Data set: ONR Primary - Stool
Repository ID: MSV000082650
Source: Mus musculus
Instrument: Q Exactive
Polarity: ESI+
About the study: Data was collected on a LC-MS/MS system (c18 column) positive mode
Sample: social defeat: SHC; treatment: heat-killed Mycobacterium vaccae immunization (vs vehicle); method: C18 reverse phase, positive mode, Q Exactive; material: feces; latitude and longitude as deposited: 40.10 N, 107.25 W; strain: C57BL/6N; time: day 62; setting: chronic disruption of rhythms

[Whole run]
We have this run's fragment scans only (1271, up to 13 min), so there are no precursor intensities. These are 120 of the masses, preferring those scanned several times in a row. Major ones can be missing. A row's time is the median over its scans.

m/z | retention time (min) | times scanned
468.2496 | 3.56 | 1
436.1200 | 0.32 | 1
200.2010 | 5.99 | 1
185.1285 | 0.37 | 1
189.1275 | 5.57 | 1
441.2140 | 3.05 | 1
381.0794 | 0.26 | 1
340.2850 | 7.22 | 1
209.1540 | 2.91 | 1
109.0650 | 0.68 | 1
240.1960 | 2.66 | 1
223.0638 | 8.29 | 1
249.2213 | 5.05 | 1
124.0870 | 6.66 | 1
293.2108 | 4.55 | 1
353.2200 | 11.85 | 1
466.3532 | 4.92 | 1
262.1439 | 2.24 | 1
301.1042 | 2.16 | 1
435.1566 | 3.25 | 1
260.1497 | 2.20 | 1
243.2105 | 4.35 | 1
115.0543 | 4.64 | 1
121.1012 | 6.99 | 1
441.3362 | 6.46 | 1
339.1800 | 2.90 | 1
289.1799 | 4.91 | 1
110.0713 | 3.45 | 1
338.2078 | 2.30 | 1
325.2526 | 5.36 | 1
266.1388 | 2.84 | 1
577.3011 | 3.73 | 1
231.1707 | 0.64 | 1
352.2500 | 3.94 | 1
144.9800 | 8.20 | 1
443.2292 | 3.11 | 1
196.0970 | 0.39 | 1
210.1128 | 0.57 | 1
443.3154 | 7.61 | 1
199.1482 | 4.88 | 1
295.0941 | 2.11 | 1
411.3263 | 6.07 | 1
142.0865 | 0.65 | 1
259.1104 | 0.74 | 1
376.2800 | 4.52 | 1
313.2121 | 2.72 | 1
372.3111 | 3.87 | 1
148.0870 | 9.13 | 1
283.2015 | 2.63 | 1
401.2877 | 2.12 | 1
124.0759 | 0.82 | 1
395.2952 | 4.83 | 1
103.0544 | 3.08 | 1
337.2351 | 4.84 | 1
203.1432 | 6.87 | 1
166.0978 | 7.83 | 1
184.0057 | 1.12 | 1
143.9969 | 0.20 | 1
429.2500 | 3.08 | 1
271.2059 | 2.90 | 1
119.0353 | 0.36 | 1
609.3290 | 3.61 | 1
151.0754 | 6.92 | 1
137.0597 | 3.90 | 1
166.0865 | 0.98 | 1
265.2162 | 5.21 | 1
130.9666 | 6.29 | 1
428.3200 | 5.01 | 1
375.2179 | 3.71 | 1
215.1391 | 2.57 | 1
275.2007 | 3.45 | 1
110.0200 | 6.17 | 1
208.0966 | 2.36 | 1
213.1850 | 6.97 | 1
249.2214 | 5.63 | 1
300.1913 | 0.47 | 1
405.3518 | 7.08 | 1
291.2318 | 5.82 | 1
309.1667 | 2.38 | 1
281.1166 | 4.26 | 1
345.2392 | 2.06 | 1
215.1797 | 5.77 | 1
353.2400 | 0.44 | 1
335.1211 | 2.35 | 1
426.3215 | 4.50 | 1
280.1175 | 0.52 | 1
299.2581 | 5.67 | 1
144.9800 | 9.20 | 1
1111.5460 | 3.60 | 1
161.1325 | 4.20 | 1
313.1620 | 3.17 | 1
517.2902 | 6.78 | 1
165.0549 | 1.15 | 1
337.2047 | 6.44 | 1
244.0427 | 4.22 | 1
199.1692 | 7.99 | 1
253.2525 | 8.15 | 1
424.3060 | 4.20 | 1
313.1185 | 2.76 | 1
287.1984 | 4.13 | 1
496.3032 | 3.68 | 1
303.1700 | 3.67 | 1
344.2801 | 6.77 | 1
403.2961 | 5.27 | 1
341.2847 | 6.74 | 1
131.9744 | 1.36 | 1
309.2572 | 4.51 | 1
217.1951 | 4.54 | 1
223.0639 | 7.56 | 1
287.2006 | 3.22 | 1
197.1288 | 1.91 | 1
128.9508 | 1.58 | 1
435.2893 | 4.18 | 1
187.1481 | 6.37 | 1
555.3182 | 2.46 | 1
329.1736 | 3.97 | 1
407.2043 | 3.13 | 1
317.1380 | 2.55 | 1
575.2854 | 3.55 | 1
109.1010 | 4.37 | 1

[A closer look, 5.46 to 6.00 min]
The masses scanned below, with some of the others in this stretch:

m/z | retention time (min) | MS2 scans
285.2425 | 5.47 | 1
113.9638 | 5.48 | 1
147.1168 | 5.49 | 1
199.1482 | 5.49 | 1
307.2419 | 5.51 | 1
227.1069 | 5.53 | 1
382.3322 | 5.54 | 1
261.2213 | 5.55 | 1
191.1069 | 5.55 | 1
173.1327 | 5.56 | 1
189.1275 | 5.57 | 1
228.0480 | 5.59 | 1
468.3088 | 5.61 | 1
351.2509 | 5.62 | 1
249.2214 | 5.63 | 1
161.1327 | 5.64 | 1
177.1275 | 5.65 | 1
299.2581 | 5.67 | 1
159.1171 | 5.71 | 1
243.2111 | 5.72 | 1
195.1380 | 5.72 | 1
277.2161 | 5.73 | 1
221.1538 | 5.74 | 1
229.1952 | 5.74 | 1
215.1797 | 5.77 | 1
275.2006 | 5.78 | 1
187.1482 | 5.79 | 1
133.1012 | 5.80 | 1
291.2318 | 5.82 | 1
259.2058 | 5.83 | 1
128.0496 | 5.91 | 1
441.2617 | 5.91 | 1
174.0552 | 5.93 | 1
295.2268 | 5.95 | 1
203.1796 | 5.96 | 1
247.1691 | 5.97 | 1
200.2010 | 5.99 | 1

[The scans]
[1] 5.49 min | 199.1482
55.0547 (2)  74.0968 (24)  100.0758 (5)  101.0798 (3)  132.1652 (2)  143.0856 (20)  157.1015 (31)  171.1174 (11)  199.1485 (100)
Composition C15H19+; not identified further.
Fragment ions:
  199.1485 C15H19+ (precursor)
  171.1174 C13H15+
  157.1015 C12H13+
  143.0856 C11H11+
  55.0547 C4H7+

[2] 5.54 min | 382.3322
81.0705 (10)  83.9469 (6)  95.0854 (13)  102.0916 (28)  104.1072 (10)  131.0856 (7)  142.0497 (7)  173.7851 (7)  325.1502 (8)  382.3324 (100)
Tentative composition C23H44NO3+.
Fragment ions:
  382.3324 C23H44NO3+ (precursor)
  142.0497 C6H8NO3+
  131.0856 C10H11+
  104.1072 C5H14NO+
  102.0916 C5H12NO+
  95.0854 C7H11+
  81.0705 C6H9+

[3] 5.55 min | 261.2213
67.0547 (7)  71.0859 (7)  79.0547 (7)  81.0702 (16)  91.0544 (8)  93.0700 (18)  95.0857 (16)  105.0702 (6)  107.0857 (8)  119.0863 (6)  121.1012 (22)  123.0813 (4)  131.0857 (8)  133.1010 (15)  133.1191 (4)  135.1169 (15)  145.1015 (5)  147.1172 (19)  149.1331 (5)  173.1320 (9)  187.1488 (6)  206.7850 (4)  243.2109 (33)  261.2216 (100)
Composition C18H29O+; not identified further. Likely class: Fatty Acyls.
Fragment ions:
  261.2216 C18H29O+ (precursor)
  243.2109 C18H27+
  187.1488 C14H19+
  173.1320 C13H17+
  149.1331 C11H17+
  147.1172 C11H15+
  145.1015 C11H13+
  135.1169 C10H15+
  133.1010 C10H13+
  131.0857 C10H11+
  123.0813 C8H11O+
  121.1012 C9H13+
  119.0863 C9H11+
  107.0857 C8H11+
  105.0702 C8H9+
  95.0857 C7H11+
  93.0700 C7H9+
  91.0544 C7H7+
  81.0702 C6H9+
  79.0547 C6H7+
  71.0859 C5H11+
  67.0547 C5H7+

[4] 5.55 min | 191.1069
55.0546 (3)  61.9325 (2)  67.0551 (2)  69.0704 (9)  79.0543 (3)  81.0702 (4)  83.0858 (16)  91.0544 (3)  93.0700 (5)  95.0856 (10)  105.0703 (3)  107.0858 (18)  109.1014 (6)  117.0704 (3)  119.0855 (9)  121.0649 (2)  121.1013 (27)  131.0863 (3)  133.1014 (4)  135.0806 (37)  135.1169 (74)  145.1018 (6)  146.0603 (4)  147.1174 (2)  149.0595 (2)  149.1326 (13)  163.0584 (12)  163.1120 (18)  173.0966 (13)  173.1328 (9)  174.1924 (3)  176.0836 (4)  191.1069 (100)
Composition C12H15O2+; not identified further.
Fragment ions:
  191.1069 C12H15O2+ (precursor)
  173.0966 C12H13O+
  163.1120 C11H15O+
  145.1018 C11H13+
  135.1169 C10H15+
  135.0806 C9H11O+
  133.1014 C10H13+
  131.0863 C10H11+
  121.1013 C9H13+
  119.0855 C9H11+
  109.1014 C8H13+
  107.0858 C8H11+
  105.0703 C8H9+
  95.0856 C7H11+
  93.0700 C7H9+
  83.0858 C6H11+
  81.0702 C6H9+
  69.0704 C5H9+

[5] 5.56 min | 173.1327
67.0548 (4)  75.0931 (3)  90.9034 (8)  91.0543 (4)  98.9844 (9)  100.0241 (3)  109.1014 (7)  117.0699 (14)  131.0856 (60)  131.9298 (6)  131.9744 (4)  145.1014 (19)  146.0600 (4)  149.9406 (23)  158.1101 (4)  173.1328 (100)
Composition C13H17+; not identified further.
Fragment ions:
  173.1328 C13H17+ (precursor)
  145.1014 C11H13+
  131.0856 C10H11+
  117.0699 C9H9+
  109.1014 C8H13+
  91.0543 C7H7+
  67.0548 C5H7+
Ranked candidates for C13H18O [M+H-H2O]+:
  10% 4,6,7-trimethyl-1,2,3,4-tetrahydronaphthalen-1-ol, Cc1cc2c(cc1C)C(O)CCC2C
  4% 2,2,4,7-tetramethyl-1,3-dihydroinden-1-ol, Cc1ccc(C)c2c1CC(C)(C)C2O
  86% not listed

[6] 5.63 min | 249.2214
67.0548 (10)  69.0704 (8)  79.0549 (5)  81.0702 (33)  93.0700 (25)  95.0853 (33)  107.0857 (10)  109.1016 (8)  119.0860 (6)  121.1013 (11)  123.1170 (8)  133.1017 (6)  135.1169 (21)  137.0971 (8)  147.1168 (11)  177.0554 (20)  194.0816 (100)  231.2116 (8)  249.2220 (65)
Composition C17H29O+; not identified further.
Fragment ions:
  249.2220 C17H29O+ (precursor)
  231.2116 C17H27+
  147.1168 C11H15+
  137.0971 C9H13O+
  135.1169 C10H15+
  133.1017 C10H13+
  123.1170 C9H15+
  121.1013 C9H13+
  119.0860 C9H11+
  109.1016 C8H13+
  107.0857 C8H11+
  95.0853 C7H11+
  93.0700 C7H9+
  81.0702 C6H9+
  79.0549 C6H7+
  69.0704 C5H9+
  67.0548 C5H7+

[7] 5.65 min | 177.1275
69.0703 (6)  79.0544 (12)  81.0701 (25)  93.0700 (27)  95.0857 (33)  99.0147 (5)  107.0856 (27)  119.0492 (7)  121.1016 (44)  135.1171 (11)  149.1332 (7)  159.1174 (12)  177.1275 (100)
Composition C12H17O+; not identified further.
Fragment ions:
  177.1275 C12H17O+ (precursor)
  159.1174 C12H15+
  149.1332 C11H17+
  135.1171 C10H15+
  121.1016 C9H13+
  119.0492 C8H7O+
  107.0856 C8H11+
  95.0857 C7H11+
  93.0700 C7H9+
  81.0701 C6H9+
  79.0544 C6H7+
  69.0703 C5H9+

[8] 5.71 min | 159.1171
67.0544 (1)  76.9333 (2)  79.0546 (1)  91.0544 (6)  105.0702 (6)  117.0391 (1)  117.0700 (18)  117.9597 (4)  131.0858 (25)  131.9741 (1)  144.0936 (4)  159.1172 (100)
Composition C12H15+; not identified further. Possibly formed in the source.
Fragment ions:
  159.1172 C12H15+ (precursor)
  144.0936 C11H12+•
  131.0858 C10H11+
  117.0700 C9H9+
  105.0702 C8H9+
  91.0544 C7H7+
  67.0544 C5H7+

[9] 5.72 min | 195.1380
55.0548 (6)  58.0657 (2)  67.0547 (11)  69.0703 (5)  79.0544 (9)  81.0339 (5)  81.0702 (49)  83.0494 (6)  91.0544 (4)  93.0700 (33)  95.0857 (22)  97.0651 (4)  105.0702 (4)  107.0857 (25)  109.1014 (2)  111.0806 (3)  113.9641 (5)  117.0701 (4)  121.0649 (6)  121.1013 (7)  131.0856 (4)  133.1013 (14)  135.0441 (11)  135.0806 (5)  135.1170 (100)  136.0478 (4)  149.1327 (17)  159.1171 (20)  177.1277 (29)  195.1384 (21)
Composition C12H19O2+; not identified further.
Fragment ions:
  195.1384 C12H19O2+ (precursor)
  177.1277 C12H17O+
  159.1171 C12H15+
  149.1327 C11H17+
  135.1170 C10H15+
  135.0806 C9H11O+
  133.1013 C10H13+
  131.0856 C10H11+
  121.1013 C9H13+
  121.0649 C8H9O+
  117.0701 C9H9+
  107.0857 C8H11+
  97.0651 C6H9O+
  95.0857 C7H11+
  93.0700 C7H9+
  83.0494 C5H7O+
  81.0702 C6H9+
  81.0339 C5H5O+
  79.0544 C6H7+
  69.0703 C5H9+
  67.0547 C5H7+
  55.0548 C4H7+

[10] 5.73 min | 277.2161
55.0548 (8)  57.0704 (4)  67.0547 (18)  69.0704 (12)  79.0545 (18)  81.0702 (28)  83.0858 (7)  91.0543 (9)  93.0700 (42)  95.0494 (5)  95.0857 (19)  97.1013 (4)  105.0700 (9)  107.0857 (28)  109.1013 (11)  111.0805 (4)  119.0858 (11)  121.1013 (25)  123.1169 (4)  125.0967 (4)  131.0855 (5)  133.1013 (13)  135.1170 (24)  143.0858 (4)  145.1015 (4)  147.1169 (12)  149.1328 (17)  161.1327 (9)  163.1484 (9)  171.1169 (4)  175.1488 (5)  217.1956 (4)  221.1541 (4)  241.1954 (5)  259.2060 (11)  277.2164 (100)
Composition C18H29O2+; not identified further.
Fragment ions:
  277.2164 C18H29O2+ (precursor)
  259.2060 C18H27O+
  241.1954 C18H25+
  221.1541 C14H21O2+
  217.1956 C16H25+
  175.1488 C13H19+
  163.1484 C12H19+
  161.1327 C12H17+
  149.1328 C11H17+
  147.1169 C11H15+
  145.1015 C11H13+
  143.0858 C11H11+
  135.1170 C10H15+
  133.1013 C10H13+
  131.0855 C10H11+
  125.0967 C8H13O+
  123.1169 C9H15+
  121.1013 C9H13+
  119.0858 C9H11+
  111.0805 C7H11O+
  109.1013 C8H13+
  107.0857 C8H11+
  105.0700 C8H9+
  97.1013 C7H13+
  95.0857 C7H11+
  95.0494 C6H7O+
  93.0700 C7H9+
  91.0543 C7H7+
  83.0858 C6H11+
  81.0702 C6H9+
  79.0545 C6H7+
  69.0704 C5H9+
  67.0547 C5H7+
  57.0704 C4H9+
  55.0548 C4H7+

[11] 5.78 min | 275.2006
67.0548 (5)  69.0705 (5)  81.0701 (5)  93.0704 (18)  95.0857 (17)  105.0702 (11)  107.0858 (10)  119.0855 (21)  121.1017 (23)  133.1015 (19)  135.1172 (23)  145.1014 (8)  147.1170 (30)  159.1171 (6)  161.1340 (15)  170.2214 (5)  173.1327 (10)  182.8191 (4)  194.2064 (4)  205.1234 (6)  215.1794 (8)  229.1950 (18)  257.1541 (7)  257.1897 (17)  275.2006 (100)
Composition C18H27O2+; not identified further.
Fragment ions:
  275.2006 C18H27O2+ (precursor)
  257.1897 C18H25O+
  229.1950 C17H25+
  215.1794 C16H23+
  205.1234 C13H17O2+
  173.1327 C13H17+
  159.1171 C12H15+
  147.1170 C11H15+
  145.1014 C11H13+
  135.1172 C10H15+
  133.1015 C10H13+
  121.1017 C9H13+
  119.0855 C9H11+
  107.0858 C8H11+
  105.0702 C8H9+
  95.0857 C7H11+
  93.0704 C7H9+
  81.0701 C6H9+
  69.0705 C5H9+
  67.0548 C5H7+

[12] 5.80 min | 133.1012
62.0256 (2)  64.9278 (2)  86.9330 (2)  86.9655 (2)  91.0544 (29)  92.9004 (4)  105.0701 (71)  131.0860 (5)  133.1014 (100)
Composition C10H13+; not identified further.
Fragment ions:
  133.1014 C10H13+ (precursor)
  105.0701 C8H9+
  91.0544 C7H7+

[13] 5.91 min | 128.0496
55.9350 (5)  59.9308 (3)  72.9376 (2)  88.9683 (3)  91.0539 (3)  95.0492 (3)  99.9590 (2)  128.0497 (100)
Tentative composition C9H6N+. This ion alone may not settle the call.

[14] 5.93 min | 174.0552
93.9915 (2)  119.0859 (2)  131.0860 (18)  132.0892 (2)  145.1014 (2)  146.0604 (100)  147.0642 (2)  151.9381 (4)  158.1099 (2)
Likely formula C10H7NO2 ([M+H]+, ion C10H8NO2+).
Fragment ions:
  146.0604 C9H8NO+
Ranked candidates:
  18% (2-oxo-2,3-dihydro-1H-indol-3-yl)acetic acid, O=C(O)CC1C(O)=Nc2ccccc21 as [M+H-H2O]+
  9% N-Phenylmaleimide, O=C1C=CC(=O)N1c1ccccc1 as [M+H]+
  4% 2-quinolinecarboxylic acid, O=C(O)c1ccc2ccccc2n1 as [M+H]+
  69% not listed

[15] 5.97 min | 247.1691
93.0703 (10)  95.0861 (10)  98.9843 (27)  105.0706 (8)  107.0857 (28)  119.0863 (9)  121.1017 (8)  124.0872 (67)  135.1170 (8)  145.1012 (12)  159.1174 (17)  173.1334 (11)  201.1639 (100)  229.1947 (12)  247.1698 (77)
Composition C16H23O2+; not identified further.
Fragment ions:
  247.1698 C16H23O2+ (precursor)
  201.1639 C15H21+
  173.1334 C13H17+
  159.1174 C12H15+
  145.1012 C11H13+
  135.1170 C10H15+
  121.1017 C9H13+
  119.0863 C9H11+
  107.0857 C8H11+
  105.0706 C8H9+
  95.0861 C7H11+
  93.0703 C7H9+

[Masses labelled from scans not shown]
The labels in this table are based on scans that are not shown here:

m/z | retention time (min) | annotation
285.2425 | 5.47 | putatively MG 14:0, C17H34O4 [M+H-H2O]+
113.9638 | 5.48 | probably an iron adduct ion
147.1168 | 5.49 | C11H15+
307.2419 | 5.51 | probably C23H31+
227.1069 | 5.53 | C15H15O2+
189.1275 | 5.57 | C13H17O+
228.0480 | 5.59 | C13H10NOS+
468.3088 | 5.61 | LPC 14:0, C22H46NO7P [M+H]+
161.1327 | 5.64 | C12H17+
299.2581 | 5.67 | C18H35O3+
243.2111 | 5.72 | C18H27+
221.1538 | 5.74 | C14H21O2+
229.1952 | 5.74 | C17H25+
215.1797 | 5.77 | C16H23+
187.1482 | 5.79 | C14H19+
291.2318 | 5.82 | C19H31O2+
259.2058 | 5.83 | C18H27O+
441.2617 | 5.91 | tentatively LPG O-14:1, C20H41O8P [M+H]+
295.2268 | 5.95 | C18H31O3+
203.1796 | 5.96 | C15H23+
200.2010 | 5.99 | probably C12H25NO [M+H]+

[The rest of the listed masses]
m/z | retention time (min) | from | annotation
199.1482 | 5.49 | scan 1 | C15H19+
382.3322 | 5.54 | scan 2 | tentatively C23H44NO3+
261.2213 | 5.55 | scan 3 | C18H29O+
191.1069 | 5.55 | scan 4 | C12H15O2+
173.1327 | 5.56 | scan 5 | C13H17+
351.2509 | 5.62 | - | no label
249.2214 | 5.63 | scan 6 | C17H29O+
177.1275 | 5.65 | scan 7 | C12H17O+
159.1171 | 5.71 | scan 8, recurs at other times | C12H15+ (perhaps background, or a peak's tail)
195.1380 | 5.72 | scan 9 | C12H19O2+
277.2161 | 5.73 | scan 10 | C18H29O2+
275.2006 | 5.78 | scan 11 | C18H27O2+
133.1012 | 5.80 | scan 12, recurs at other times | C10H13+ (perhaps background, or a peak's tail)
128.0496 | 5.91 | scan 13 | tentatively C9H6N+
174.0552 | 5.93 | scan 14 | probably C10H7NO2 [M+H]+
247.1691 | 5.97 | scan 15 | C16H23O2+